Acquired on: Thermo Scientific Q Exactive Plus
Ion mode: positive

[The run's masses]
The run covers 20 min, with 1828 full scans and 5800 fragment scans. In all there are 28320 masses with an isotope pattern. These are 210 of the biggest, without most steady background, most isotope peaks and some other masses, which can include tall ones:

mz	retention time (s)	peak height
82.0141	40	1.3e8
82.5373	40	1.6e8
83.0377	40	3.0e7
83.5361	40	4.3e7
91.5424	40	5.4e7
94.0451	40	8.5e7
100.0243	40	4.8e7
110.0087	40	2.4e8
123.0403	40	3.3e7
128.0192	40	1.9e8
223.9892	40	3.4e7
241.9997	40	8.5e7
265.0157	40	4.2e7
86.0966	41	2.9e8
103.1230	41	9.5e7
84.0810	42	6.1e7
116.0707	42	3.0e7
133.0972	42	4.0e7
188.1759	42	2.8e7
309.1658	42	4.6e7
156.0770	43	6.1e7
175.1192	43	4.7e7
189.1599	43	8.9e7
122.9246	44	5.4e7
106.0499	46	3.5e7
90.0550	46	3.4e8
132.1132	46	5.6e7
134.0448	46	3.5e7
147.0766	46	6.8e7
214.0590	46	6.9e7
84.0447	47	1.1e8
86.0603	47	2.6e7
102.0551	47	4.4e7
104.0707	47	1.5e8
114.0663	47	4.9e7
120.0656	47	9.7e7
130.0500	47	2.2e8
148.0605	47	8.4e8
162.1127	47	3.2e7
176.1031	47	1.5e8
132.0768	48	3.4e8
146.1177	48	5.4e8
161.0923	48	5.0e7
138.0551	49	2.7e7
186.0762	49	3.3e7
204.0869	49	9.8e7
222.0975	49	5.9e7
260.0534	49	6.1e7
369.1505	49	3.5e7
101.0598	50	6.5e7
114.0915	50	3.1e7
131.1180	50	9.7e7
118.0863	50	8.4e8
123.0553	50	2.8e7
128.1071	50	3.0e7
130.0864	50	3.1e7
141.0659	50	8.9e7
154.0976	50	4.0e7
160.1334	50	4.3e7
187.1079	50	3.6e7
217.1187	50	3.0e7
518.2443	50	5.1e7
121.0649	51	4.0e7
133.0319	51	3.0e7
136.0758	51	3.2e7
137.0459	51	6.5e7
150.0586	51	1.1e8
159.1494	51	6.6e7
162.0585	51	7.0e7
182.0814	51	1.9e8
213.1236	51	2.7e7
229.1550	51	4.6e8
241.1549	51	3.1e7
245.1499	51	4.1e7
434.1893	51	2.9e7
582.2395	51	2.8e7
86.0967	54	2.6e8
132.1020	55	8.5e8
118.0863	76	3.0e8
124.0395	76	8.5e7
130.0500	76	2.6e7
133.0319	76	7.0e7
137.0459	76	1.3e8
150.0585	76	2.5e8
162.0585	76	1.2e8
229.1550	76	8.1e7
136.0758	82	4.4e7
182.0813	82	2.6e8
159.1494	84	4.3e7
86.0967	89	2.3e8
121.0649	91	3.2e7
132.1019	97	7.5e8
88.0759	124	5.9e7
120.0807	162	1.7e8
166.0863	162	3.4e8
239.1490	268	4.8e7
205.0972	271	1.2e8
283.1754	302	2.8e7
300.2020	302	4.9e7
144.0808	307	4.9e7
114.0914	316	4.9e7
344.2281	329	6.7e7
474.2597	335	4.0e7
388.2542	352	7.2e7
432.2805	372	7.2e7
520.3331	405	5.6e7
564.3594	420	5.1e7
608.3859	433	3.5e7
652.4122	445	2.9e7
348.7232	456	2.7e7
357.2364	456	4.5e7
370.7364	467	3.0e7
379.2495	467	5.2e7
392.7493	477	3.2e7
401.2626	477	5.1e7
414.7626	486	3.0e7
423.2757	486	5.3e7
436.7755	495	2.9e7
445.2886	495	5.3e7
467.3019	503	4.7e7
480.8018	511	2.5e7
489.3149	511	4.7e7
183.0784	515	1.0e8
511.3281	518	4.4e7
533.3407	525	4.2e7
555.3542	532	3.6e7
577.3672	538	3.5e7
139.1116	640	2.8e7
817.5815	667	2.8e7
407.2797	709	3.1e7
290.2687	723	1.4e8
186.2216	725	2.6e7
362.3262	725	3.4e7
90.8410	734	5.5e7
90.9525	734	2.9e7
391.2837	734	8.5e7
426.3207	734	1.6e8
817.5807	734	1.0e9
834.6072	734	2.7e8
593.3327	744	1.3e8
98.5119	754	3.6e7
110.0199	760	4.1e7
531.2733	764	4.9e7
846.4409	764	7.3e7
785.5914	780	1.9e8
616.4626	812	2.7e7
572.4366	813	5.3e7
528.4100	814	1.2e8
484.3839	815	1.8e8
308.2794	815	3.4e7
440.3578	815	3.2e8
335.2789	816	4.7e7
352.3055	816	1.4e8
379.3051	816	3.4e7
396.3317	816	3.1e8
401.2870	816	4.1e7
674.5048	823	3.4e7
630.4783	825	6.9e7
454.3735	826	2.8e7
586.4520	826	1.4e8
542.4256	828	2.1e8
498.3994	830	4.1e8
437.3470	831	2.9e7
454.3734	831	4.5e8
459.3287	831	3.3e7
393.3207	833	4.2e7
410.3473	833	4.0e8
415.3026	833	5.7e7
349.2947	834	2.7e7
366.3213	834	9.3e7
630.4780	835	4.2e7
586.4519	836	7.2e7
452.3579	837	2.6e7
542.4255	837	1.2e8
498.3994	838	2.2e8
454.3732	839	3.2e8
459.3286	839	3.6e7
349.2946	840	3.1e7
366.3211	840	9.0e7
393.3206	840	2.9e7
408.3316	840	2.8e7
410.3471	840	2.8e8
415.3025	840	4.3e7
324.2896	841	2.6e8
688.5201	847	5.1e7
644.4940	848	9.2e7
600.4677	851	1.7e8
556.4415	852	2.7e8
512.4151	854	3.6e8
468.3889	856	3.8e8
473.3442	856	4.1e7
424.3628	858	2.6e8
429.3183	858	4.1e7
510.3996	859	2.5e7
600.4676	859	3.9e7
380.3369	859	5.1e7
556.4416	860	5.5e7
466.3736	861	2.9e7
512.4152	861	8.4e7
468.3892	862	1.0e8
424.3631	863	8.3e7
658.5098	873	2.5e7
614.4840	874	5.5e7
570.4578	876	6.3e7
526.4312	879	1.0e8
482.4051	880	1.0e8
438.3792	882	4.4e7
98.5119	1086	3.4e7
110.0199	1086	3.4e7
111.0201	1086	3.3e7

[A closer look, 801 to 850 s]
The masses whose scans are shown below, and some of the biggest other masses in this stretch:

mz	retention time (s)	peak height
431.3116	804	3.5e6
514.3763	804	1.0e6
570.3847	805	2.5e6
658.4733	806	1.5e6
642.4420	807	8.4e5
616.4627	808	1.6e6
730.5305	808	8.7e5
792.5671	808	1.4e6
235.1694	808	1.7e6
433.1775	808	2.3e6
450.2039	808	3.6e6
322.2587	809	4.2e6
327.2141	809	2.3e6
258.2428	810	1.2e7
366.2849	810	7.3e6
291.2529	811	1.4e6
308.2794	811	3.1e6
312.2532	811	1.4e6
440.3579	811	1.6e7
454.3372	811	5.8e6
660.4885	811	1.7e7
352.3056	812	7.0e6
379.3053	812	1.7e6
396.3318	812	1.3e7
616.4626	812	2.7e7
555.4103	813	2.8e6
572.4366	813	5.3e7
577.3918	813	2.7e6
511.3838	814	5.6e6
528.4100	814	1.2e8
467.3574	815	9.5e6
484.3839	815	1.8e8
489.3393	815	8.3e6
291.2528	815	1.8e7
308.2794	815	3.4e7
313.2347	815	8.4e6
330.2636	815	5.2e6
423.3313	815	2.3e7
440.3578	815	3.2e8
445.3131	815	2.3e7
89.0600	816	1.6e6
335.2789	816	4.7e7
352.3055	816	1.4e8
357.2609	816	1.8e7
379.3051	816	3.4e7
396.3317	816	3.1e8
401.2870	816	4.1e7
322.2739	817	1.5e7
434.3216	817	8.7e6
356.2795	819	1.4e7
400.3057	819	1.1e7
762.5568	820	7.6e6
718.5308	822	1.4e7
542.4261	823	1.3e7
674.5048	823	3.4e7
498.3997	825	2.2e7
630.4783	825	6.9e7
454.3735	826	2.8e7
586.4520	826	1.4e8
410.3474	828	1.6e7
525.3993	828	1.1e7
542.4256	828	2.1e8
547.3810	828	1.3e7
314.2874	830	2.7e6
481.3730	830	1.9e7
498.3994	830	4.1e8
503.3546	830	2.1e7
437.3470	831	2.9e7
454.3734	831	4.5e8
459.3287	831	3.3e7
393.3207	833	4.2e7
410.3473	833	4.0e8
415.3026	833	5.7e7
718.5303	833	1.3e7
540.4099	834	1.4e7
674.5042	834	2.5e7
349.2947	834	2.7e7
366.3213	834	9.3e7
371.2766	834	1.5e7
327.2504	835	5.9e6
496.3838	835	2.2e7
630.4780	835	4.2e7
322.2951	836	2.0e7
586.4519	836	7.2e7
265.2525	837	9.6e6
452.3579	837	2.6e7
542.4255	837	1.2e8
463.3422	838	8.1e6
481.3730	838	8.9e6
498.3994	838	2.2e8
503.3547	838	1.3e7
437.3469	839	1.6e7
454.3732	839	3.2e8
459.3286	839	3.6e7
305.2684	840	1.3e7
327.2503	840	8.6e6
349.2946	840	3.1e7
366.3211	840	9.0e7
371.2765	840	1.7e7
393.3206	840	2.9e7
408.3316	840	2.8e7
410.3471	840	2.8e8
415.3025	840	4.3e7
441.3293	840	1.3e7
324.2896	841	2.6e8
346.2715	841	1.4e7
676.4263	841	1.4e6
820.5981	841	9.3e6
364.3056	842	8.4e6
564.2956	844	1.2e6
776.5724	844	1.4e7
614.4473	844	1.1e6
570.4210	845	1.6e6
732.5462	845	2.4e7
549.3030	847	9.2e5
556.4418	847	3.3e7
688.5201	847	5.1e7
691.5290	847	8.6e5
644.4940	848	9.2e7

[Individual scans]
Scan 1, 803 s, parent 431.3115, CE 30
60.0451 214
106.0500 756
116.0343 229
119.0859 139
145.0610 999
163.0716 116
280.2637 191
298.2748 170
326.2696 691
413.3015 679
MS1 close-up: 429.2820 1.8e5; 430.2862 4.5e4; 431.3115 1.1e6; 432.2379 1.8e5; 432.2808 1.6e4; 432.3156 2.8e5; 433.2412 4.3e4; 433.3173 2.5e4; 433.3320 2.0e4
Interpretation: Likely formula C22H42N2O6 ([M+H]+, ion C22H43N2O6+). (p = 0.98). Likely class: Carboxylic acids and derivatives.
Peak formulas, by exact mass: 60.0451 = C2H6NO+; 106.0500 = C3H8NO3+; 116.0343 = C4H6NO3+; 119.0859 = C9H11+; 145.0610 = C5H9N2O3+; 163.0716 = C5H11N2O4+; 280.2637 = C18H34NO+ (loss of C4H9NO5); 298.2748 = C18H36NO2+ (loss of C4H7NO4); 326.2696 = C19H36NO3+ (loss of C3H7NO3); 413.3015 = C22H41N2O5+ (loss of H2O)

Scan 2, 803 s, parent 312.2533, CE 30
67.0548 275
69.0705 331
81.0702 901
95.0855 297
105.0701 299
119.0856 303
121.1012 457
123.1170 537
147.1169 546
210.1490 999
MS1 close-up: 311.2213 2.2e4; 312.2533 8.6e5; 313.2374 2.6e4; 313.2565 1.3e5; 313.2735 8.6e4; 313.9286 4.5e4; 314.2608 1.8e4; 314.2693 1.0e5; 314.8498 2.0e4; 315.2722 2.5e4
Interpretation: Composition C18H34NO3+; not identified further. (p = 0.97).
Peak formulas, by exact mass: 67.0548 = C5H7+; 69.0705 = C5H9+; 81.0702 = C6H9+; 95.0855 = C7H11+; 105.0701 = C8H9+; 119.0856 = C9H11+; 121.1012 = C9H13+ (loss of C9H21NO3); 123.1170 = C9H15+ (loss of C9H19NO3); 147.1169 = C11H15+; 210.1490 = C12H20NO2+ (loss of C6H14O)

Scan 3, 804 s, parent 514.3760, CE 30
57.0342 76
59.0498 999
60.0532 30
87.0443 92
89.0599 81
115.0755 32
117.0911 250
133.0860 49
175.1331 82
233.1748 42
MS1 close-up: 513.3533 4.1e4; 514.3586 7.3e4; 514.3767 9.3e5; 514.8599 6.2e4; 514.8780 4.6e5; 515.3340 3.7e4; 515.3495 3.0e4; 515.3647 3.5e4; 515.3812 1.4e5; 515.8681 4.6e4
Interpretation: Tentative composition C25H54NO9+. What was isolated is the M+2 isotope of that ion. (p = 0.73)

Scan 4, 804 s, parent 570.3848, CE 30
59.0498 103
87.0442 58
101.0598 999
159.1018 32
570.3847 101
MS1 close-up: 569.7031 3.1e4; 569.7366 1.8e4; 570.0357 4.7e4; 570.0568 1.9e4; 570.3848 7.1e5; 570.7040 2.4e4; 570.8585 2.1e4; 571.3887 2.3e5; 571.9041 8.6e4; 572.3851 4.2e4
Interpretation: Tentative composition C27H56NO11+. (p = 0.50).
Peak formulas, by exact mass: 59.0498 = C3H7O+; 87.0442 = C4H7O2+; 101.0598 = C5H9O2+; 570.3847 = C27H56NO11+ precursor

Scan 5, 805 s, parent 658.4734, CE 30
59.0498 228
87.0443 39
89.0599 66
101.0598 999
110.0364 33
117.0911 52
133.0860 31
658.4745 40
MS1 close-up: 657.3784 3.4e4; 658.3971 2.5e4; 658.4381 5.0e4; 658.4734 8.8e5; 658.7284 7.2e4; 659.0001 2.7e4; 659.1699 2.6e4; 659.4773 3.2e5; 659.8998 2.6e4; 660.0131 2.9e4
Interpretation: Likely formula C32H64O12 ([M+NH4]+, ion C32H68NO12+). (p = 0.74).
Structure candidates for C32H64O12 [M+NH4]+, most likely first: CC(=O)OC(C)COC(C)COC(C)COC(C)COC(C)COC(C)COC(C)COC(C)COC(C)COC(C)CO (in silico), p=0.06; CC(=O)OCC(C)OCC(C)OCC(C)OCC(C)OCC(C)OCC(C)OCC(C)OCC(C)OCC(C)OCC(C)O (in silico), p=0.04; CCC(=O)OCCOCC(C)OCC(C)OCC(C)OCC(C)OCC(C)OCC(C)OCC(C)OCC(C)OCC(C)O (in silico), p=0.03; something else, p=0.87
Peak formulas, by exact mass: 59.0498 = C3H7O+; 89.0599 = C4H9O2+; 101.0598 = C5H9O2+; 117.0911 = C6H13O2+; 658.4745 = C32H68NO12+ precursor

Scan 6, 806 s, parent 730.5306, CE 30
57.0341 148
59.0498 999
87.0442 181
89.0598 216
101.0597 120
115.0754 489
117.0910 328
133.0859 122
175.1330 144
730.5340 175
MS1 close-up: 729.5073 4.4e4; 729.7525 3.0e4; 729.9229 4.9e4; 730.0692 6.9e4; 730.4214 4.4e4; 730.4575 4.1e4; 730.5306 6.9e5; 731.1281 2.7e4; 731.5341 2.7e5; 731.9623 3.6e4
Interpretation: Likely formula C36H72O13 ([M+NH4]+, ion C36H76NO13+). (p = 0.78).
Structure candidates for C36H72O13 [M+NH4]+, most likely first: CC(O)COC(C)COC(C)COC(C)COC(C)COC(C)COC(C)COC(C)COC(C)COC(C)COC(C)COCC1CO1 (in silico), p=0.11; CC(CO)OCC(C)OCC(C)OCC(C)OCC(C)OCC(C)OCC(C)OCC(C)OCC(C)OCC(C)OCC(C)OCC1CO1 (in silico), p=0.03; something else, p=0.86
Peak formulas, by exact mass: 57.0341 = C3H5O+; 59.0498 = C3H7O+; 87.0442 = C4H7O2+; 89.0598 = C4H9O2+; 101.0597 = C5H9O2+; 115.0754 = C6H11O2+; 117.0910 = C6H13O2+; 175.1330 = C9H19O3+; 730.5340 = C36H76NO13+ precursor

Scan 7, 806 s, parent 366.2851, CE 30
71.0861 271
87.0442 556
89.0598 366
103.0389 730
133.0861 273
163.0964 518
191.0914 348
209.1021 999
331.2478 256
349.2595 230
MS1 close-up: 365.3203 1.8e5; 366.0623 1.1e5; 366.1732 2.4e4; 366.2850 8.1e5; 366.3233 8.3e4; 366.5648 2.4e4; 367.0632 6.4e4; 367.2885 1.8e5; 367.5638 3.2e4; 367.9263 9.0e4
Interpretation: Likely formula C18H36O6 ([M+NH4]+, ion C18H40NO6+). (p = 0.99). Likely class: Carboxylic acids and derivatives.
Structure candidates for C18H36O6 [M+NH4]+, most likely first: CCCCCCCCCCOC(=O)COCCOCCOCCO (in silico), p=0.19; something else, p=0.81
Peak formulas, by exact mass: 71.0861 = C5H11+; 87.0442 = C4H7O2+; 89.0598 = C4H9O2+; 103.0389 = C4H7O3+; 163.0964 = C7H15O4+; 191.0914 = C8H15O5+; 209.1021 = C8H17O6+ (loss of C10H23N); 331.2478 = C18H35O5+ (loss of H2O + NH3); 349.2595 = C18H37O6+ (loss of NH3)

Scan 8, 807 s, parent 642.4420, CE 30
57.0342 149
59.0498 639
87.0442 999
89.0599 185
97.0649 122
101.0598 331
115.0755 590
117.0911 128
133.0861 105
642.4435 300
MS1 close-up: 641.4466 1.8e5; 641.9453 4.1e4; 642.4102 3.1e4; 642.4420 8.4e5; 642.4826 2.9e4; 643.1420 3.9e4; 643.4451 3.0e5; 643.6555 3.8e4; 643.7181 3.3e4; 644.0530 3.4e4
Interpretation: Small ions: 117.0911 C6H13O2+, 115.0755 C6H11O2+, 101.0598 C5H9O2+, 97.0649 C6H9O+, 89.0599 C4H9O2+, 87.0442 C4H7O2+, 59.0498 C3H7O+, 57.0342 C3H5O+. Commonly read as 89.0599 (polyethylene glycol unit), though other structures fit. Ranked ion formulas (unconfirmed): C31H64NO12+ 0.43. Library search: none.

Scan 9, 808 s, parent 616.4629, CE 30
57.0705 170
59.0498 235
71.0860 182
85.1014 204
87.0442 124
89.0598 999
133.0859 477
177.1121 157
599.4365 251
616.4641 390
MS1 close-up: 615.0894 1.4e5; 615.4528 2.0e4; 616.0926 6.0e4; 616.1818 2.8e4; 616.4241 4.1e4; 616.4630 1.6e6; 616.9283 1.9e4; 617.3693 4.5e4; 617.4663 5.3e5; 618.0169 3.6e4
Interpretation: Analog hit: Polidocanol | CCCCCCCCCCCCOCCOCCOCCOCCOCCOCCOCCOCCOCCO | [M+NH4]+ | delta +15.9949 | +O. (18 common, 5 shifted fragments) So [M+NH4]+ of C30H62O11. Most simply an extra oxygen (hydroxylated or oxidized form), position undetermined. Treat the relationship as a lead only.
Peak formulas, by exact mass: 57.0705 = C4H9+; 59.0498 = C3H7O+; 71.0860 = C5H11+; 85.1014 = C6H13+; 87.0442 = C4H7O2+; 89.0598 = C4H9O2+; 177.1121 = C8H17O4+; 599.4365 = C30H63O11+ (loss of NH3); 616.4641 = C30H66NO11+ precursor

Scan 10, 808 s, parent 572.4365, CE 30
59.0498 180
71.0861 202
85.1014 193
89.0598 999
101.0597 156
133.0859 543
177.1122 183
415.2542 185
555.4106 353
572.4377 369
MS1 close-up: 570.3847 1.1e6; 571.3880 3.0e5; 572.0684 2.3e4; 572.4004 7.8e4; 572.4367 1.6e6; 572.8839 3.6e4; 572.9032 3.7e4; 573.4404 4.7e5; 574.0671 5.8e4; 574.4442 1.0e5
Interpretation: [M+NH4]+ of C28H58O10; a weak lead is CCCCCCCCCCOCCOCCOCCOCCOCCOCCOCCOCCOCCO or something close to it. (p = 0.51). Likely class: Organooxygen compounds.
Peak formulas, by exact mass: 59.0498 = C3H7O+; 71.0861 = C5H11+; 85.1014 = C6H13+; 89.0598 = C4H9O2+; 101.0597 = C5H9O2+; 177.1122 = C8H17O4+; 415.2542 = C18H39O10+ (loss of C10H23N); 555.4106 = C28H59O10+ (loss of NH3); 572.4377 = C28H62NO10+ precursor

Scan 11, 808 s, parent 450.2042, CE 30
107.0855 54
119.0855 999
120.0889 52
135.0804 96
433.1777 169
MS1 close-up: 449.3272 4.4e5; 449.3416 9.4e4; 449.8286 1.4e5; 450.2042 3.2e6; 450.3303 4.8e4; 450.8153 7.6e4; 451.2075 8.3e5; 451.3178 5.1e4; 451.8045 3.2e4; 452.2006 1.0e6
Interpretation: Neutral losses: NH3 to 433.1777. Small ions: 119.0855 C9H11+, 107.0855 C8H11+. Ranked ion formulas (unconfirmed): C25H28N3O5+ 0.15; C22H32N3O5S+ 0.13. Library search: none.

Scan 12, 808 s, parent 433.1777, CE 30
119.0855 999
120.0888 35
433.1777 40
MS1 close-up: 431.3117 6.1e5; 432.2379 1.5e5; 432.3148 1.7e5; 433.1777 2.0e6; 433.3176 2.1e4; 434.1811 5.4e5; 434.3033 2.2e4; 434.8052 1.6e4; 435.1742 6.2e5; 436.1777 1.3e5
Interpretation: Small ions: 119.0855 C9H11+. Formula: undetermined. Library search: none.

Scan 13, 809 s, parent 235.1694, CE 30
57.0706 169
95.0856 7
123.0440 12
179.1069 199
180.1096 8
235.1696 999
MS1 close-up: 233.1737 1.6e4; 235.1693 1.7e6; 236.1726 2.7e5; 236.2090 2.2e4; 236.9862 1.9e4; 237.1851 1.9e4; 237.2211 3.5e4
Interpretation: Composition C15H23O2+; not identified further. (p = 1.00).
Peak formulas, by exact mass: 57.0706 = C4H9+ (loss of C11H14O2); 123.0440 = C7H7O2+ (loss of C8H16); 179.1069 = C11H15O2+ (loss of C4H8); 235.1696 = C15H23O2+ precursor

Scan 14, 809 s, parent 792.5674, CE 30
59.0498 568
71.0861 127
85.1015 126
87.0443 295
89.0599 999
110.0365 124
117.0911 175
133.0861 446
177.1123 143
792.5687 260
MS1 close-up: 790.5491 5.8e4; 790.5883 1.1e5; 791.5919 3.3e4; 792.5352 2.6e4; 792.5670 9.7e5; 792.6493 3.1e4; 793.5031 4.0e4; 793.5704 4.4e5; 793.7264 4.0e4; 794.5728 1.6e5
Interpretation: Likely formula C38H78O15 ([M+NH4]+, ion C38H82NO15+). (p = 0.77).
Structure candidates for C38H78O15 [M+NH4]+, most likely first: CCCCCCCCCCOCCOCCOCCOCCOCCOCCOCCOCCOCCOCCOCCOCCOCCOCCO, p=0.47; something else, p=0.53
Peak formulas, by exact mass: 59.0498 = C3H7O+; 71.0861 = C5H11+; 85.1015 = C6H13+; 87.0443 = C4H7O2+; 89.0599 = C4H9O2+; 110.0365 = C6H6O2+•; 117.0911 = C6H13O2+; 177.1123 = C8H17O4+; 792.5687 = C38H82NO15+ precursor

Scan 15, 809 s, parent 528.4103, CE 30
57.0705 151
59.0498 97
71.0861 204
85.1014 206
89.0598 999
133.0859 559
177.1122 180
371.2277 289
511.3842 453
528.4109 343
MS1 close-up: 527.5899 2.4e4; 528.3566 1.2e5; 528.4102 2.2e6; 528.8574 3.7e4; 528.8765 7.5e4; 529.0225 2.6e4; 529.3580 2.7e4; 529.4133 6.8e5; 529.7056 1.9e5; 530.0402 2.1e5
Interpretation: [M+NH4]+ of C26H54O9; a weak lead is CCCCCCCCCCOCCOCCOCCOCCOCCOCCOCCOCCO or something close to it. (p = 0.59). Likely class: Organooxygen compounds.
Peak formulas, by exact mass: 57.0705 = C4H9+; 59.0498 = C3H7O+; 71.0861 = C5H11+; 85.1014 = C6H13+; 89.0598 = C4H9O2+; 177.1122 = C8H17O4+; 371.2277 = C16H35O9+ (loss of C10H23N); 511.3842 = C26H55O9+ (loss of NH3); 528.4109 = C26H58NO9+ precursor

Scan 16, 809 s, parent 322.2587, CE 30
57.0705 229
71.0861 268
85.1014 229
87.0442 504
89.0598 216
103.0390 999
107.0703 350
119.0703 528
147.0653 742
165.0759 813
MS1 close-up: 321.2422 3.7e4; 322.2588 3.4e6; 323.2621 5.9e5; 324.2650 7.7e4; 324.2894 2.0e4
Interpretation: Likely formula C16H32O5 ([M+NH4]+, ion C16H36NO5+). (p = 0.96).
Structure candidates for C16H32O5 [M+NH4]+, most likely first: 2-[2-(2-decoxyethoxy)ethoxy]acetic acid, CCCCCCCCCCOCCOCCOCC(=O)O (in silico), p=0.13; something else, p=0.87
Peak formulas, by exact mass: 57.0705 = C4H9+; 71.0861 = C5H11+; 85.1014 = C6H13+; 87.0442 = C4H7O2+; 89.0598 = C4H9O2+; 103.0390 = C4H7O3+; 107.0703 = C4H11O3+; 119.0703 = C5H11O3+; 147.0653 = C6H11O4+; 165.0759 = C6H13O5+ (loss of C10H23N)

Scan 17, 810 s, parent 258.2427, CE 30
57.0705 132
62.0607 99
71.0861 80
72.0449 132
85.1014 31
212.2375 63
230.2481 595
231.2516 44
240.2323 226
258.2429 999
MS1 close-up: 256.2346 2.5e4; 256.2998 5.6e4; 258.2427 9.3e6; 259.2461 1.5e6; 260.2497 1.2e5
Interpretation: Likely formula C15H31NO2 ([M+H]+, ion C15H32NO2+). (p = 0.93). Likely class: Carboxylic acids and derivatives.
Structure candidates for C15H31NO2 [M+H]+, most likely first: CCCCCCCCCCCCN(C=O)CCO (in silico), p=0.20; something else, p=0.80
Peak formulas, by exact mass: 57.0705 = C4H9+; 62.0607 = C2H8NO+ (loss of C13H24O); 71.0861 = C5H11+ (loss of C10H21NO2); 72.0449 = C3H6NO+ (loss of C12H26O); 85.1014 = C6H13+ (loss of C9H19NO2); 212.2375 = C14H30N+ (loss of CH2O2); 230.2481 = C14H32NO+ (loss of CO); 240.2323 = C15H30NO+ (loss of H2O); 258.2429 = C15H32NO2+ precursor

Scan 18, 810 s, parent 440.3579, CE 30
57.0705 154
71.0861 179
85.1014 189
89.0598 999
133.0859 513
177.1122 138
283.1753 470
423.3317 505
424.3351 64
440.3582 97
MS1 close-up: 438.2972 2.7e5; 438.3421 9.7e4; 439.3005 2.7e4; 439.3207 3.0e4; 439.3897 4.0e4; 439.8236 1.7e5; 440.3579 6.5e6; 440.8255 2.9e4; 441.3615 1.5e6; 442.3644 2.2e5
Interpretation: Likely formula C22H46O7 ([M+NH4]+, ion C22H50NO7+). (p = 0.98). Likely class: Organooxygen compounds.
Structure candidates for C22H46O7 [M+NH4]+, most likely first: CCCCCCCCCCOCCOCCOCCOCCOCCOCCO, p=0.45; CC(C)CCCCCCCOCCOCCOCCOCCOCCOCCO, p=0.06; something else, p=0.49
Peak formulas, by exact mass: 57.0705 = C4H9+; 71.0861 = C5H11+; 85.1014 = C6H13+; 89.0598 = C4H9O2+; 177.1122 = C8H17O4+; 283.1753 = C12H27O7+ (loss of C10H23N); 423.3317 = C22H47O7+ (loss of NH3); 440.3582 = C22H50NO7+ precursor

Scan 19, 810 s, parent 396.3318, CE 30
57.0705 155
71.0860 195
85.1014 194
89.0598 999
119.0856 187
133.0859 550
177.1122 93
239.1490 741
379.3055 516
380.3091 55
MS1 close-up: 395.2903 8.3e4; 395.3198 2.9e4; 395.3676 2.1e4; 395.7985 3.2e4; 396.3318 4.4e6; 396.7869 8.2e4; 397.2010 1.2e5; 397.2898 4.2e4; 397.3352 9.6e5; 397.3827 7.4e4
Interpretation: [M+NH4]+ of C20H42O6; a weak lead is 2-[2-[2-[2-(2-decoxyethoxy)ethoxy]ethoxy]ethoxy]ethanol, CCCCCCCCCCOCCOCCOCCOCCOCCO or something close to it. (p = 0.51). Likely class: Organooxygen compounds.
Peak formulas, by exact mass: 57.0705 = C4H9+; 71.0860 = C5H11+; 85.1014 = C6H13+; 89.0598 = C4H9O2+; 119.0856 = C9H11+; 177.1122 = C8H17O4+; 239.1490 = C10H23O6+ (loss of C10H23N); 379.3055 = C20H43O6+ (loss of NH3)

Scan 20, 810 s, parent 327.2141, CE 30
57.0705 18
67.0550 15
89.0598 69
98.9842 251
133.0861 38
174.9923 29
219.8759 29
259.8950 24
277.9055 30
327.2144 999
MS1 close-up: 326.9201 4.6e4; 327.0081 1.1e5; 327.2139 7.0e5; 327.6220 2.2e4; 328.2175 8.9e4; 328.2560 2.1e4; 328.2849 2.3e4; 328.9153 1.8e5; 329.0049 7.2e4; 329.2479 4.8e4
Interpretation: Elutes with scan 16, and together they fit one molecule, C16H32O5, as [M+NH4]+ there and [M+Na]+ here. So this ion is probably C16H32NaO5+.
Peak formulas, by exact mass: 57.0705 = C4H9+; 67.0550 = C5H7+; 89.0598 = C4H9O2+; 327.2144 = C16H32NaO5+ precursor

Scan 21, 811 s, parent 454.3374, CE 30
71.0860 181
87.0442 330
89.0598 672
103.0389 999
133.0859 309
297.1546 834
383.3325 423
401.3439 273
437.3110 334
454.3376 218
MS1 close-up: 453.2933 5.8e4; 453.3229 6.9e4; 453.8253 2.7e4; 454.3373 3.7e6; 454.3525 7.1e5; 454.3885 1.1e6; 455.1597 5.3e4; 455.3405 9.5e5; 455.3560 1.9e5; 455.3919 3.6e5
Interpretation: Likely formula C22H44O8 ([M+NH4]+, ion C22H48NO8+). (p = 0.97).
Structure candidates for C22H44O8 [M+NH4]+, most likely first: CCCCCCCCCCOCCOCCOCCOCCOCCOCC(=O)O, p=0.10; CCCCCCCCCCOC(=O)COCCOCCOCCOCCOCCO (in silico), p=0.03; something else, p=0.87
Peak formulas, by exact mass: 71.0860 = C5H11+; 87.0442 = C4H7O2+; 89.0598 = C4H9O2+; 103.0389 = C4H7O3+; 297.1546 = C12H25O8+ (loss of C10H23N); 437.3110 = C22H45O8+ (loss of NH3); 454.3376 = C22H48NO8+ precursor

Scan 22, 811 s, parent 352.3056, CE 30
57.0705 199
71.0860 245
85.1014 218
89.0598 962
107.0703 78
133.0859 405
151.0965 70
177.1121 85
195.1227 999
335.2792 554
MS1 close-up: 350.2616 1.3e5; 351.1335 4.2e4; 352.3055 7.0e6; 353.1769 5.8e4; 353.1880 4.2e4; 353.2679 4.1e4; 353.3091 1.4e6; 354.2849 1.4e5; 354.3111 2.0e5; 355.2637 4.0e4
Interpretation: Likely formula C18H38O5 ([M+NH4]+, ion C18H42NO5+). (p = 0.97). Likely class: Organooxygen compounds.
Structure candidates for C18H38O5 [M+NH4]+, most likely first: 2-[2-[2-(2-decoxyethoxy)ethoxy]ethoxy]ethanol, CCCCCCCCCCOCCOCCOCCOCCO, p=0.37; 2-[2-[2-[2-(8-methylnonoxy)ethoxy]ethoxy]ethoxy]ethanol, CC(C)CCCCCCCOCCOCCOCCOCCO, p=0.05; something else, p=0.58
Peak formulas, by exact mass: 57.0705 = C4H9+; 71.0860 = C5H11+; 85.1014 = C6H13+; 107.0703 = C4H11O3+; 151.0965 = C6H15O4+; 195.1227 = C8H19O5+ (loss of C10H23N); 335.2792 = C18H39O5+ (loss of NH3)

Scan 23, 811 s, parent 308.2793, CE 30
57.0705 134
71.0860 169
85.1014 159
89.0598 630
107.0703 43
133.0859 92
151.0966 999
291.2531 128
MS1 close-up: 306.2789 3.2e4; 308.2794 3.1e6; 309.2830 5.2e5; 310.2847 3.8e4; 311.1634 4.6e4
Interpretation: Likely formula C16H34O4 ([M+NH4]+, ion C16H38NO4+). (p = 0.97). Likely class: Organooxygen compounds.
Structure candidates for C16H34O4 [M+NH4]+, most likely first: 2-[2-(2-decoxyethoxy)ethoxy]ethanol, CCCCCCCCCCOCCOCCOCCO, p=0.49; 2-[2-[2-(8-methylnonoxy)ethoxy]ethoxy]ethanol, CC(C)CCCCCCCOCCOCCOCCO, p=0.14; 2-[2-[2-(3-methylnonoxy)ethoxy]ethoxy]ethanol, CCCCCCC(C)CCOCCOCCOCCO, p=0.06; 2-[2-[2-(7-methylnonoxy)ethoxy]ethoxy]ethanol, CCC(C)CCCCCCOCCOCCOCCO, p=0.04; something else, p=0.27
Peak formulas, by exact mass: 57.0705 = C4H9+; 71.0860 = C5H11+; 85.1014 = C6H13+; 107.0703 = C4H11O3+; 151.0966 = C6H15O4+ (loss of C10H23N); 291.2531 = C16H35O4+ (loss of NH3)

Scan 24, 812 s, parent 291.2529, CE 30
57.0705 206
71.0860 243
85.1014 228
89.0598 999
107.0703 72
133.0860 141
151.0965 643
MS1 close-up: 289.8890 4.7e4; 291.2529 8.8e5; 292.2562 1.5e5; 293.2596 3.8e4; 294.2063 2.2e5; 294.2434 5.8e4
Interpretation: Comes out with scan 23, and the two masses fit one molecule, C16H34O4, as [M+NH4]+ there and [M+H]+ here. [M+H]+ of C16H34O4; probably 2-[2-(2-decoxyethoxy)ethoxy]ethanol, CCCCCCCCCCOCCOCCOCCO or a near isomer. (p = 0.72). Likely class: Organooxygen compounds.
Peak formulas, by exact mass: 57.0705 = C4H9+; 71.0860 = C5H11+; 85.1014 = C6H13+; 107.0703 = C4H11O3+ (loss of C12H24O); 151.0965 = C6H15O4+ (loss of C10H20)

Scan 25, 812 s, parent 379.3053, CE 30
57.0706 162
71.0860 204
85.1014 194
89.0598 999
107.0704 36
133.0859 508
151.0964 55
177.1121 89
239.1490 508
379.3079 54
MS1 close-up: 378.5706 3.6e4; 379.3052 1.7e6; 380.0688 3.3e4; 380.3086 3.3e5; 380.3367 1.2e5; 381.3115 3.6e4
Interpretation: Comes out with scan 19, and the two masses fit one molecule, C20H42O6, as [M+NH4]+ there and [M+H]+ here. That would make the ion C20H43O6+.
Peak formulas, by exact mass: 57.0706 = C4H9+; 71.0860 = C5H11+; 85.1014 = C6H13+; 89.0598 = C4H9O2+; 151.0964 = C6H15O4+; 177.1121 = C8H17O4+; 239.1490 = C10H23O6+ (loss of C10H20); 379.3079 = C20H43O6+ precursor

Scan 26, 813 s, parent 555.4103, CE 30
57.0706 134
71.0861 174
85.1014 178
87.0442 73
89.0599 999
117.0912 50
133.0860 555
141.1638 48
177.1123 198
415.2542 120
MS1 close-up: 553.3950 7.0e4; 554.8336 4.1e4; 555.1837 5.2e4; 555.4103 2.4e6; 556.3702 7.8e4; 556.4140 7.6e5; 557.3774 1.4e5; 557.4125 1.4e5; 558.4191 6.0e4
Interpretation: Elutes with scan 10, and together they fit one molecule, C28H58O10, as [M+NH4]+ there and [M+H]+ here. [M+H]+ of C28H58O10; a weak lead is CCCCCCCCCCOCCOCCOCCOCCOCCOCCOCCOCCOCCO or something close to it. (p = 0.51). Likely class: Organooxygen compounds.
Peak formulas, by exact mass: 57.0706 = C4H9+; 71.0861 = C5H11+; 85.1014 = C6H13+; 87.0442 = C4H7O2+; 89.0599 = C4H9O2+; 117.0912 = C6H13O2+; 141.1638 = C10H21+; 177.1123 = C8H17O4+; 415.2542 = C18H39O10+ (loss of C10H20)

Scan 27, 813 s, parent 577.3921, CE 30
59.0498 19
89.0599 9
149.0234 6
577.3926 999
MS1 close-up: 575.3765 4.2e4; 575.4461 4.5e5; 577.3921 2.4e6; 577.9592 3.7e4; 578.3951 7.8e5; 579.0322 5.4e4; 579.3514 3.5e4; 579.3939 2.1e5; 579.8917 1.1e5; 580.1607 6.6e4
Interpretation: Comes out with scan 10, and the two masses fit one molecule, C28H58O10, as [M+NH4]+ there and [M+Na]+ here. So this ion is probably C28H58NaO10+.
Peak formulas, by exact mass: 59.0498 = C3H7O+; 89.0599 = C4H9O2+; 149.0234 = C8H5O3+; 577.3926 = C28H58NaO10+ precursor

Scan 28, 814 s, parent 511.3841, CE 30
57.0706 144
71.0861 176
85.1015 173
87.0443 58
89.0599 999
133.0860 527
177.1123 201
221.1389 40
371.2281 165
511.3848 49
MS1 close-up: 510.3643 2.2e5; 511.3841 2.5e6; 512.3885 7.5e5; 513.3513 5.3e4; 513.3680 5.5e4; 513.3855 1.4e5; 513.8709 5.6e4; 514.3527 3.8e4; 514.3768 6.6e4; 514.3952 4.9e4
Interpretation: Elutes with scan 15, and the two masses fit one molecule, C26H54O9, as [M+NH4]+ there and [M+H]+ here. [M+H]+ of C26H54O9; a weak lead is CCCCCCCCCCOCCOCCOCCOCCOCCOCCOCCOCCO or something close to it. (p = 0.62). Likely class: Organooxygen compounds.
Peak formulas, by exact mass: 57.0706 = C4H9+; 71.0861 = C5H11+; 85.1015 = C6H13+; 87.0443 = C4H7O2+; 89.0599 = C4H9O2+; 177.1123 = C8H17O4+; 221.1389 = C10H21O5+; 371.2281 = C16H35O9+ (loss of C10H20); 511.3848 = C26H55O9+ precursor

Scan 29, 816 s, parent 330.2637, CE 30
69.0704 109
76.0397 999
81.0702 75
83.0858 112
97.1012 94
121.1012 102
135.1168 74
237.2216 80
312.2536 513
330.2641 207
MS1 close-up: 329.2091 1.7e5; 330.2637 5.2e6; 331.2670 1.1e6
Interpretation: [M+H]+ of C18H35NO4; a weak lead is 3-hydroxyhexadecanoyl glycine, CCCCCCCCCCCCCC(O)CC(=O)NCC(=O)O or something close to it. (p = 0.63). Likely class: Carboxylic acids and derivatives.
Peak formulas, by exact mass: 69.0704 = C5H9+; 76.0397 = C2H6NO2+; 81.0702 = C6H9+; 83.0858 = C6H11+; 97.1012 = C7H13+; 121.1012 = C9H13+; 135.1168 = C10H15+; 237.2216 = C16H29O+ (loss of C2H7NO3); 312.2536 = C18H34NO3+ (loss of H2O); 330.2641 = C18H36NO4+ precursor

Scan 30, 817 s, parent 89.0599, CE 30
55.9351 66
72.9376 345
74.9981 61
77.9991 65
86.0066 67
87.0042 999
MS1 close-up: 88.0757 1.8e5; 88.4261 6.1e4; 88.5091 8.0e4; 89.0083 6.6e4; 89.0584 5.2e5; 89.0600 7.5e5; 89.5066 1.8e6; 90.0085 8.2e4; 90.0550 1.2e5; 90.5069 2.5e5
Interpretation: Composition C4H9O2+; not identified further. This scan alone may not settle the call. Much of the strong signal is not assigned to this ion. The spectrum may be mixed.

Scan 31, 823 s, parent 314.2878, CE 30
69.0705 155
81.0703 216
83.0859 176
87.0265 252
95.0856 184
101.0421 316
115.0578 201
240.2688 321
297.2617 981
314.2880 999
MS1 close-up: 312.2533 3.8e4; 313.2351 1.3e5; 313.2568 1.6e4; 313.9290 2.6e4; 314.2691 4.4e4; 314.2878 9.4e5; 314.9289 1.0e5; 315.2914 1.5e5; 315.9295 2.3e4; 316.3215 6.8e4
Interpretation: Neutral losses: NH3 to 297.2617. Small ions: 95.0856 C7H11+, 83.0859 C6H11+, 81.0703 C6H9+, 69.0705 C5H9+. Ranked ion formulas (unconfirmed): C19H40NS+ 0.37. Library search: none.

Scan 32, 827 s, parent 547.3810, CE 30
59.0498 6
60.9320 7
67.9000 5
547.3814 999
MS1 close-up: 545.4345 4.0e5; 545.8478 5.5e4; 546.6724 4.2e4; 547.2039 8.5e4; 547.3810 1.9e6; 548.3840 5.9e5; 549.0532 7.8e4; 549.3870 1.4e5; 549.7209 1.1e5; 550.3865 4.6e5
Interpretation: Composition C27H56NaO9+; not identified further. This ion alone may not settle the call.

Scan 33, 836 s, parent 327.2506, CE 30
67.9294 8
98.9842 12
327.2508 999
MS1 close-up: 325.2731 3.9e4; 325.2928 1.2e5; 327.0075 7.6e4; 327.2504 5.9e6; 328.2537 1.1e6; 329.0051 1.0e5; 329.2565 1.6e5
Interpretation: Composition C17H36NaO4+; not identified further. This ion alone may not settle the call.

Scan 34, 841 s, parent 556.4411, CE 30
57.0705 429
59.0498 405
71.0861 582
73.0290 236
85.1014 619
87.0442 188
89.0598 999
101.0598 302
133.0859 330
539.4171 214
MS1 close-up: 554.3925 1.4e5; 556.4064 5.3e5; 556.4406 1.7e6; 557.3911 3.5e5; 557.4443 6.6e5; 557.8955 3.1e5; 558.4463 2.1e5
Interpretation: Likely formula C28H58O9 ([M+NH4]+, ion C28H62NO9+). (p = 0.97). Likely class: Organooxygen compounds.
Structure candidates for C28H58O9 [M+NH4]+, most likely first: CCCCCCCCCCOCC(C)OCC(C)OCCOCCOCCOCCOCCOCCO, p=0.43; Octaethylene glycol monododecyl ether, CCCCCCCCCCCCOCCOCCOCCOCCOCCOCCOCCOCCO, p=0.05; something else, p=0.52
Peak formulas, by exact mass: 57.0705 = C4H9+; 59.0498 = C3H7O+; 71.0861 = C5H11+; 73.0290 = C3H5O2+; 85.1014 = C6H13+; 87.0442 = C4H7O2+; 89.0598 = C4H9O2+; 101.0598 = C5H9O2+; 539.4171 = C28H59O9+ (loss of NH3)

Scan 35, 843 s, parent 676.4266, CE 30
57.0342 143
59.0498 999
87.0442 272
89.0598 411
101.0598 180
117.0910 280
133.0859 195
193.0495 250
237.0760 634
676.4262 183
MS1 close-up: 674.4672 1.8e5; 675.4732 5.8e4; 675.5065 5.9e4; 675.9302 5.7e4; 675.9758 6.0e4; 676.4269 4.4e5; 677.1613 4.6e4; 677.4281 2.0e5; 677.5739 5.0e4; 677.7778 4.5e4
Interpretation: Likely formula C34H58O12 ([M+NH4]+, ion C34H62NO12+). (p = 0.89). Likely class: Benzene and substituted derivatives.
Peak formulas, by exact mass: 57.0342 = C3H5O+; 59.0498 = C3H7O+; 87.0442 = C4H7O2+; 89.0598 = C4H9O2+; 101.0598 = C5H9O2+; 117.0910 = C6H13O2+; 193.0495 = C10H9O4+; 237.0760 = C12H13O5+; 676.4262 = C34H62NO12+ precursor

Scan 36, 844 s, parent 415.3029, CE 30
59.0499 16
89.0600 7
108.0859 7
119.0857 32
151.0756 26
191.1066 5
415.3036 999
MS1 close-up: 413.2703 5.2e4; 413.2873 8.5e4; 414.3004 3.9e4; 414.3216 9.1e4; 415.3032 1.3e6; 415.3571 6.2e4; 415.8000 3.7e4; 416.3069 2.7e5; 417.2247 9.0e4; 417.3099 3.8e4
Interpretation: Likely formula C21H44O6 ([M+Na]+, ion C21H44NaO6+). (p = 0.91). Likely class: Organooxygen compounds. This ion alone may not settle the call.
Peak formulas, by exact mass: 59.0499 = C3H7O+; 119.0857 = C9H11+; 151.0756 = C9H11O2+; 415.3036 = C21H44NaO6+ precursor

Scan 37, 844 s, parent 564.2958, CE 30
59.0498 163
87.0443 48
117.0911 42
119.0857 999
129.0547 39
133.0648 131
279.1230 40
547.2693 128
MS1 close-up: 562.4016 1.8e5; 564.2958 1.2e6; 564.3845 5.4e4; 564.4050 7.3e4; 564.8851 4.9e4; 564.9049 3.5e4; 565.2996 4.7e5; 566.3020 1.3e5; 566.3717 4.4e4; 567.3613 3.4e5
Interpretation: Tentative composition C33H42NO7+. (p = 0.60).
Peak formulas, by exact mass: 59.0498 = C3H7O+; 87.0443 = C4H7O2+; 117.0911 = C6H13O2+; 119.0857 = C9H11+; 133.0648 = C9H9O+; 279.1230 = C15H19O5+; 547.2693 = C33H39O7+ (loss of NH3)

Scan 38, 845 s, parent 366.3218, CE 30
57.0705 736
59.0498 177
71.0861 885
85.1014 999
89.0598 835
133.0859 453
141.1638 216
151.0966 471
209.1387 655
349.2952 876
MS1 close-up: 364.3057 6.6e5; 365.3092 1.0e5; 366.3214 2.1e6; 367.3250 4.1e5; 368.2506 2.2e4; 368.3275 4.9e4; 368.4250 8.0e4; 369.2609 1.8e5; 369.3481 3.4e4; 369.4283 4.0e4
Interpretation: Likely formula C19H40O5 ([M+NH4]+, ion C19H44NO5+). (p = 0.96). Likely class: Organooxygen compounds.
Peak formulas, by exact mass: 57.0705 = C4H9+; 59.0498 = C3H7O+; 71.0861 = C5H11+; 85.1014 = C6H13+; 141.1638 = C10H21+; 151.0966 = C6H15O4+; 209.1387 = C9H21O5+ (loss of C10H23N); 349.2952 = C19H41O5+ (loss of NH3)

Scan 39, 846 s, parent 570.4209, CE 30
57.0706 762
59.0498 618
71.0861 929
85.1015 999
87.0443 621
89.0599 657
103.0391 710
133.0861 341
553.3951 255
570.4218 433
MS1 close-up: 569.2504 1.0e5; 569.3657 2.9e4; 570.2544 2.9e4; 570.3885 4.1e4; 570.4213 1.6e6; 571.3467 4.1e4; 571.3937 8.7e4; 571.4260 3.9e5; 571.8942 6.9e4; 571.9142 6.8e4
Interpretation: Likely formula C28H56O10 ([M+NH4]+, ion C28H60NO10+). (p = 0.93). Likely class: Carboxylic acids and derivatives.
Peak formulas, by exact mass: 57.0706 = C4H9+; 59.0498 = C3H7O+; 71.0861 = C5H11+; 85.1015 = C6H13+; 87.0443 = C4H7O2+; 89.0599 = C4H9O2+; 103.0391 = C4H7O3+; 553.3951 = C28H57O10+ (loss of NH3); 570.4218 = C28H60NO10+ precursor

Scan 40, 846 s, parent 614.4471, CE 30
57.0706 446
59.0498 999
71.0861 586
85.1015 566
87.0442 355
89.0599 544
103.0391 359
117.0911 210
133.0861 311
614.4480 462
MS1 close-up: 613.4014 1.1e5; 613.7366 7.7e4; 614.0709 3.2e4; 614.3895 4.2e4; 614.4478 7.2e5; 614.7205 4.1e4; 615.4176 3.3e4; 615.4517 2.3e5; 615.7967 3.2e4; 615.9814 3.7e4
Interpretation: Likely formula C30H60O11 ([M+NH4]+, ion C30H64NO11+). (p = 0.98). Likely class: Carboxylic acids and derivatives.
Structure candidates for C30H60O11 [M+NH4]+, most likely first: CCCCCCCCCCOCC(C)OCC(C)OCCOCCOCCOCCOCCOCCOCC(=O)O (in silico), p=0.15; something else, p=0.85
Peak formulas, by exact mass: 57.0706 = C4H9+; 59.0498 = C3H7O+; 71.0861 = C5H11+; 85.1015 = C6H13+; 87.0442 = C4H7O2+; 89.0599 = C4H9O2+; 103.0391 = C4H7O3+; 117.0911 = C6H13O2+; 614.4480 = C30H64NO11+ precursor

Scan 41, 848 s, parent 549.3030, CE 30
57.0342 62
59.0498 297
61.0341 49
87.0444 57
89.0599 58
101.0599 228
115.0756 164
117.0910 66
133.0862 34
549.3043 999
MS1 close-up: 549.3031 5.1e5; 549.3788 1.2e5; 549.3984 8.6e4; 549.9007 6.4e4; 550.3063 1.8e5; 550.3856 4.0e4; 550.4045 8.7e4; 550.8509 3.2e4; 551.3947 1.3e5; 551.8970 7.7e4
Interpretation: Small ions: 117.0910 C6H13O2+, 115.0756 C6H11O2+, 101.0599 C5H9O2+, 89.0599 C4H9O2+, 87.0444 C4H7O2+, 59.0498 C3H7O+, 57.0342 C3H5O+. Commonly read as 89.0599 (polyethylene glycol unit), though other structures fit. Ranked ion formulas (unconfirmed): C28H46NaO9+ 0.21. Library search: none.

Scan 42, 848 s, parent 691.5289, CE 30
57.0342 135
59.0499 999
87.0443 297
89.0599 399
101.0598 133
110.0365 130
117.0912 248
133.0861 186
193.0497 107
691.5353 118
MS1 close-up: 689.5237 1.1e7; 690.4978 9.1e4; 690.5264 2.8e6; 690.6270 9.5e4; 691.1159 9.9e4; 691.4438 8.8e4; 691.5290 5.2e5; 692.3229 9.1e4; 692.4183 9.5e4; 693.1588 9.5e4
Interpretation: Small ions: 117.0912 C6H13O2+, 101.0598 C5H9O2+, 89.0599 C4H9O2+, 87.0443 C4H7O2+, 59.0499 C3H7O+, 57.0342 C3H5O+. Commonly read as 89.0599 (polyethylene glycol unit), though other structures fit. Formula: undetermined. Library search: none. The spectrum may be mixed.

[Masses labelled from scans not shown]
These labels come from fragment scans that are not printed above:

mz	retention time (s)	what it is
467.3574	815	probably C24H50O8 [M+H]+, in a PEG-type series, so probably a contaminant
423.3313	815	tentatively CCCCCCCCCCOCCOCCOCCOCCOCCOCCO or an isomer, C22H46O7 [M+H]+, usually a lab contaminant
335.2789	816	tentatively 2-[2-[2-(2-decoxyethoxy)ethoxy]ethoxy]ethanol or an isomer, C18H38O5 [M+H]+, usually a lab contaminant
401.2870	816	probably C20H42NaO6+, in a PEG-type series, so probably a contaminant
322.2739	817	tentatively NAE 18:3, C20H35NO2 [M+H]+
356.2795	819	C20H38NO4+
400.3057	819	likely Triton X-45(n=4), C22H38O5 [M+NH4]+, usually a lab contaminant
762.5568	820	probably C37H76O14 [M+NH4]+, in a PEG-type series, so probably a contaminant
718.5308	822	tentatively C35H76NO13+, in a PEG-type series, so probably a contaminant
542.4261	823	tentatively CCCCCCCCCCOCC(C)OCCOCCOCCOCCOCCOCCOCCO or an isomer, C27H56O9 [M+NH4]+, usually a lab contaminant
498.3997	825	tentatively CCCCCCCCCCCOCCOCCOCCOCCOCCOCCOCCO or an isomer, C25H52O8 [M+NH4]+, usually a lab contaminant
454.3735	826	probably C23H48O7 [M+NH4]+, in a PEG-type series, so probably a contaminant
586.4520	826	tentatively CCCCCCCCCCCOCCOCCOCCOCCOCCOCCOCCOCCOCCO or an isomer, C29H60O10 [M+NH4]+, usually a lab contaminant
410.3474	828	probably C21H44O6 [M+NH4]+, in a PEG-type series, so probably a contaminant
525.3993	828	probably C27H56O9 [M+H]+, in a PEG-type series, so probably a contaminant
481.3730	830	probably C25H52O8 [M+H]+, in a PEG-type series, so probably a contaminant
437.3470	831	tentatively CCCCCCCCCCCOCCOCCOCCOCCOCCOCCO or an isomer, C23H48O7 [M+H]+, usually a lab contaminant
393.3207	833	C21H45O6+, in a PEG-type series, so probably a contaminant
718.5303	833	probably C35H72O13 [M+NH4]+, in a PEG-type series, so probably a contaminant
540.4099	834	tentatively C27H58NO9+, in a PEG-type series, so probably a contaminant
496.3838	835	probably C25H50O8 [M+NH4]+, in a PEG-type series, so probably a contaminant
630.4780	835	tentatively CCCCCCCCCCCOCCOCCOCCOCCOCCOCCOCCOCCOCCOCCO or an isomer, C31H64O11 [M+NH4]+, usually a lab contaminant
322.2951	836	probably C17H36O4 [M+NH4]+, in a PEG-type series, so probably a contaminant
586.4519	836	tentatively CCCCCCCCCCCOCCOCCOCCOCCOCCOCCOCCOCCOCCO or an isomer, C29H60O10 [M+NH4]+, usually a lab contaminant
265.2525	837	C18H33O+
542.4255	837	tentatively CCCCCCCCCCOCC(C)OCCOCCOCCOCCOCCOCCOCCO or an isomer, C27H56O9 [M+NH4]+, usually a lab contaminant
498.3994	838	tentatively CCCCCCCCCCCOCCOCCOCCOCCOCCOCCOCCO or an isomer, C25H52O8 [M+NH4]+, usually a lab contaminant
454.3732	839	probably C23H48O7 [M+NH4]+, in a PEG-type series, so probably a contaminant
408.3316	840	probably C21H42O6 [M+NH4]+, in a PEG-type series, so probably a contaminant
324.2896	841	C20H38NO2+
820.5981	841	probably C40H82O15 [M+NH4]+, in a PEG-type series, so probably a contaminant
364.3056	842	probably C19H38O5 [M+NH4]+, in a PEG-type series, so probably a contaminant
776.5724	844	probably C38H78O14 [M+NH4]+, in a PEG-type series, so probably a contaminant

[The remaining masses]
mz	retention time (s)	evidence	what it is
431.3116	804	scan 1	probably C22H42N2O6 [M+H]+
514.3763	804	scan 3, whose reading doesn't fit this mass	unlabelled
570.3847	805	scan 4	tentatively C27H56NO11+
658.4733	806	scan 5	probably C32H64O12 [M+NH4]+
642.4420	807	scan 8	unlabelled
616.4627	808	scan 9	probably C30H62O11 [M+NH4]+
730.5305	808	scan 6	probably C36H72O13 [M+NH4]+
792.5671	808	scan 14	probably C38H78O15 [M+NH4]+
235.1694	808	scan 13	C15H23O2+
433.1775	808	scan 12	unlabelled
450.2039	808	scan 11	unlabelled
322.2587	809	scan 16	probably C16H32O5 [M+NH4]+, in a PEG-type series, so probably a contaminant
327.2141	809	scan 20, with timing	probably [M+Na]+ of the molecule that gives 322.2587 (C16H32O5), in a PEG-type series, so probably a contaminant
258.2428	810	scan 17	probably C15H31NO2 [M+H]+
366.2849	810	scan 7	probably C18H36O6 [M+NH4]+, in a PEG-type series, so probably a contaminant
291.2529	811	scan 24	likely 2-[2-(2-decoxyethoxy)ethoxy]ethanol or an isomer, C16H34O4 [M+H]+, usually a lab contaminant
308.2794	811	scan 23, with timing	probably [M+NH4]+ of the molecule that gives 291.2529 (likely 2-[2-(2-decoxyethoxy)ethoxy]ethanol or an isomer), usually a lab contaminant
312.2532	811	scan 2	C18H34NO3+
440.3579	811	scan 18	probably C22H46O7 [M+NH4]+, in a PEG-type series, so probably a contaminant
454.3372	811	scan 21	probably C22H44O8 [M+NH4]+, in a PEG-type series, so probably a contaminant
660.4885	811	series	likely an ethoxylated polymer, in a series with steps of C2H4O
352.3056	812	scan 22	probably C18H38O5 [M+NH4]+
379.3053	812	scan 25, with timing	probably [M+H]+ of the molecule that gives 396.3318 (C20H42O6), usually a lab contaminant
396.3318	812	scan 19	tentatively 2-[2-[2-[2-(2-decoxyethoxy)ethoxy]ethoxy]ethoxy]ethanol or an isomer, C20H42O6 [M+NH4]+, usually a lab contaminant
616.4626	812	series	likely an ethoxylated polymer, in a series with steps of C2H4O
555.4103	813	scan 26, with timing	probably [M+H]+ of the molecule that gives 572.4366 (tentatively CCCCCCCCCCOCCOCCOCCOCCOCCOCCOCCOCCOCCO or an isomer), usually a lab contaminant
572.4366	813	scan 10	tentatively CCCCCCCCCCOCCOCCOCCOCCOCCOCCOCCOCCOCCO or an isomer, C28H58O10 [M+NH4]+, usually a lab contaminant
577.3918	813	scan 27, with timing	probably [M+Na]+ of the molecule that gives 572.4366 (tentatively CCCCCCCCCCOCCOCCOCCOCCOCCOCCOCCOCCOCCO or an isomer), usually a lab contaminant
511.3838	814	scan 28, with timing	probably [M+H]+ of the molecule that gives 528.4100 (tentatively CCCCCCCCCCOCCOCCOCCOCCOCCOCCOCCOCCO or an isomer), usually a lab contaminant
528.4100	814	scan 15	tentatively CCCCCCCCCCOCCOCCOCCOCCOCCOCCOCCOCCO or an isomer, C26H54O9 [M+NH4]+, usually a lab contaminant
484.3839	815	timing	probably [M+NH4]+ of the molecule that gives 467.3574 (C24H50O8), in a PEG-type series, so probably a contaminant
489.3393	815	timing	probably [M+Na]+ of the molecule that gives 467.3574 (C24H50O8), in a PEG-type series, so probably a contaminant
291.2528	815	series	likely an ethoxylated polymer, in a series with steps of C2H4O
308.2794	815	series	likely an ethoxylated polymer, in a series with steps of C2H4O
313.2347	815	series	likely an ethoxylated polymer, in a series with steps of C2H4O
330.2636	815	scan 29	tentatively 3-hydroxyhexadecanoyl glycine or an isomer, C18H35NO4 [M+H]+
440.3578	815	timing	probably [M+NH4]+ of the molecule that gives 423.3313 (tentatively CCCCCCCCCCOCCOCCOCCOCCOCCOCCO or an isomer), usually a lab contaminant
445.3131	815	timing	probably [M+Na]+ of the molecule that gives 423.3313 (tentatively CCCCCCCCCCOCCOCCOCCOCCOCCOCCO or an isomer), usually a lab contaminant
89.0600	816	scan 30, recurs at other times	probably C4H9O2+ (the spectrum may be mixed) (perhaps background, or a peak's tail)
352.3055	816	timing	probably [M+NH4]+ of the molecule that gives 335.2789 (C18H38O5), usually a lab contaminant
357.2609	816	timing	probably [M+Na]+ of the molecule that gives 335.2789 (C18H38O5), usually a lab contaminant
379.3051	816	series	likely an ethoxylated polymer, in a series with steps of C2H4O
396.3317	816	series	likely an ethoxylated polymer, in a series with steps of C2H4O
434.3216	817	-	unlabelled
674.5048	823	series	likely an ethoxylated polymer, in a series with steps of C2H4O
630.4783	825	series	likely an ethoxylated polymer, in a series with steps of C2H4O
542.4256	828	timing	probably [M+NH4]+ of the molecule that gives 525.3993 (C27H56O9), in a PEG-type series, so probably a contaminant
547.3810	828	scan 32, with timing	probably [M+Na]+ of the molecule that gives 525.3993 (C27H56O9), in a PEG-type series, so probably a contaminant
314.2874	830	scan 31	unlabelled
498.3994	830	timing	probably [M+NH4]+ of the molecule that gives 481.3730 (C25H52O8), in a PEG-type series, so probably a contaminant
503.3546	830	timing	probably [M+Na]+ of the molecule that gives 481.3730 (C25H52O8), in a PEG-type series, so probably a contaminant
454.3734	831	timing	probably [M+NH4]+ of the molecule that gives 437.3470 (tentatively CCCCCCCCCCCOCCOCCOCCOCCOCCOCCO or an isomer), usually a lab contaminant
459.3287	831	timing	probably [M+Na]+ of the molecule that gives 437.3470 (tentatively CCCCCCCCCCCOCCOCCOCCOCCOCCOCCO or an isomer), usually a lab contaminant
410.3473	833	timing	probably [M+NH4]+ of the molecule that gives 393.3207 (C21H44O6), in a PEG-type series, so probably a contaminant
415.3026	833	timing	probably [M+Na]+ of the molecule that gives 393.3207 (C21H44O6), in a PEG-type series, so probably a contaminant
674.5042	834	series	likely an ethoxylated polymer, in a series with steps of C2H4O
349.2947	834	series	likely an ethoxylated polymer, in a series with steps of C2H4O
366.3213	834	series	likely an ethoxylated polymer, in a series with steps of C2H4O
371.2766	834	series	likely an ethoxylated polymer, in a series with steps of C2H4O
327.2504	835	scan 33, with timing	probably [M+Na]+ of the molecule that gives 322.2951 (C17H36O4), in a PEG-type series, so probably a contaminant
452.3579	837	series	likely an ethoxylated polymer, in a series with steps of C2H4O
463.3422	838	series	likely an ethoxylated polymer, in a series with steps of C2H4O
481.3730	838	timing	probably [M+H]+ of the molecule that gives 498.3994 (tentatively CCCCCCCCCCCOCCOCCOCCOCCOCCOCCOCCO or an isomer), usually a lab contaminant
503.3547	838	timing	probably [M+Na]+ of the molecule that gives 498.3994 (tentatively CCCCCCCCCCCOCCOCCOCCOCCOCCOCCOCCO or an isomer), usually a lab contaminant
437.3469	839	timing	probably [M+H]+ of the molecule that gives 454.3732 (C23H48O7), in a PEG-type series, so probably a contaminant
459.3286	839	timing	probably [M+Na]+ of the molecule that gives 454.3732 (C23H48O7), in a PEG-type series, so probably a contaminant
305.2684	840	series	likely an ethoxylated polymer, in a series with steps of C2H4O
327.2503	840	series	likely an ethoxylated polymer, in a series with steps of C2H4O
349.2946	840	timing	probably [M+H]+ of the molecule that gives 366.3211 (C19H40O5), in a PEG-type series, so probably a contaminant
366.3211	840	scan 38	probably C19H40O5 [M+NH4]+, in a PEG-type series, so probably a contaminant
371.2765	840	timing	probably [M+Na]+ of the molecule that gives 366.3211 (C19H40O5), in a PEG-type series, so probably a contaminant
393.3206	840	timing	probably [M+H]+ of the molecule that gives 415.3025 (C21H44O6), in a PEG-type series, so probably a contaminant
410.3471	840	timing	probably [M+NH4]+ of the molecule that gives 415.3025 (C21H44O6), in a PEG-type series, so probably a contaminant
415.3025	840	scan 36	probably C21H44O6 [M+Na]+, in a PEG-type series, so probably a contaminant
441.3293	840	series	likely an ethoxylated polymer, in a series with steps of C2H4O
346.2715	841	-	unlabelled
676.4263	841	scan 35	probably C34H58O12 [M+NH4]+
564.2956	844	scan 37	tentatively C33H42NO7+
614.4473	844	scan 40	probably C30H60O11 [M+NH4]+
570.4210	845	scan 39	probably C28H56O10 [M+NH4]+
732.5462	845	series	likely an ethoxylated polymer, in a series with steps of C2H4O
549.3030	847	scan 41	unlabelled
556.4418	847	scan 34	probably C28H58O9 [M+NH4]+
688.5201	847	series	likely an ethoxylated polymer, in a series with steps of C2H4O
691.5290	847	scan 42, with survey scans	probably an isotope peak of 688.5201
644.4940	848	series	likely an ethoxylated polymer, in a series with steps of C2H4O

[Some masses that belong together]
- At 809 s, 2 masses probably come from one molecule, C16H32O5, in a PEG-type series, so probably a contaminant: 322.2587 [M+NH4]+ and 327.2141 [M+Na]+.
- At 811 s, 2 masses probably come from one molecule, likely 2-[2-(2-decoxyethoxy)ethoxy]ethanol or an isomer (C16H34O4), usually a lab contaminant: 291.2529 [M+H]+ and 308.2794 [M+NH4]+.
- At 812 s, 2 masses probably come from one molecule, tentatively 2-[2-[2-[2-(2-decoxyethoxy)ethoxy]ethoxy]ethoxy]ethanol or an isomer (C20H42O6), usually a lab contaminant: 396.3318 [M+NH4]+ and 379.3053 [M+H]+.
- At 813 s, 3 masses probably come from one molecule, tentatively CCCCCCCCCCOCCOCCOCCOCCOCCOCCOCCOCCOCCO or an isomer (C28H58O10), usually a lab contaminant: 572.4366 [M+NH4]+, 555.4103 [M+H]+ and 577.3918 [M+Na]+.
- At 814 s, 2 masses probably come from one molecule, tentatively CCCCCCCCCCOCCOCCOCCOCCOCCOCCOCCOCCO or an isomer (C26H54O9), usually a lab contaminant: 528.4100 [M+NH4]+ and 511.3838 [M+H]+.
- At 815 s, 3 masses probably come from one molecule, C24H50O8, in a PEG-type series, so probably a contaminant: 467.3574 [M+H]+, 489.3393 [M+Na]+ and 484.3839 [M+NH4]+.
- At 815 s, 3 masses probably come from one molecule, tentatively CCCCCCCCCCOCCOCCOCCOCCOCCOCCO or an isomer (C22H46O7), usually a lab contaminant: 423.3313 [M+H]+, 445.3131 [M+Na]+ and 440.3578 [M+NH4]+.
- At 816 s, 3 masses probably come from one molecule, tentatively 2-[2-[2-(2-decoxyethoxy)ethoxy]ethoxy]ethanol or an isomer (C18H38O5), usually a lab contaminant: 335.2789 [M+H]+, 357.2609 [M+Na]+ and 352.3055 [M+NH4]+.
- At 828 s, 3 masses probably come from one molecule, C27H56O9, in a PEG-type series, so probably a contaminant: 525.3993 [M+H]+, 547.3810 [M+Na]+ and 542.4256 [M+NH4]+.
- At 830 s, 3 masses probably come from one molecule, C25H52O8, in a PEG-type series, so probably a contaminant: 481.3730 [M+H]+, 503.3546 [M+Na]+ and 498.3994 [M+NH4]+.
- At 831 s, 3 masses probably come from one molecule, tentatively CCCCCCCCCCCOCCOCCOCCOCCOCCOCCO or an isomer (C23H48O7), usually a lab contaminant: 437.3470 [M+H]+, 459.3287 [M+Na]+ and 454.3734 [M+NH4]+.
- At 833 s, 3 masses probably come from one molecule, C21H44O6, in a PEG-type series, so probably a contaminant: 393.3207 [M+H]+, 415.3026 [M+Na]+ and 410.3473 [M+NH4]+.
- At 836 s, 2 masses probably come from one molecule, C17H36O4, in a PEG-type series, so probably a contaminant: 322.2951 [M+NH4]+ and 327.2504 [M+Na]+.
- At 838 s, 3 masses probably come from one molecule, tentatively CCCCCCCCCCCOCCOCCOCCOCCOCCOCCOCCO or an isomer (C25H52O8), usually a lab contaminant: 498.3994 [M+NH4]+, 481.3730 [M+H]+ and 503.3547 [M+Na]+.
- At 839 s, 3 masses probably come from one molecule, C23H48O7, in a PEG-type series, so probably a contaminant: 454.3732 [M+NH4]+, 437.3469 [M+H]+ and 459.3286 [M+Na]+.
- At 840 s, 3 masses probably come from one molecule, C19H40O5, in a PEG-type series, so probably a contaminant: 366.3211 [M+NH4]+, 349.2946 [M+H]+ and 371.2765 [M+Na]+.
- At 840 s, 3 masses probably come from one molecule, C21H44O6, in a PEG-type series, so probably a contaminant: 415.3025 [M+Na]+, 393.3206 [M+H]+ and 410.3471 [M+NH4]+.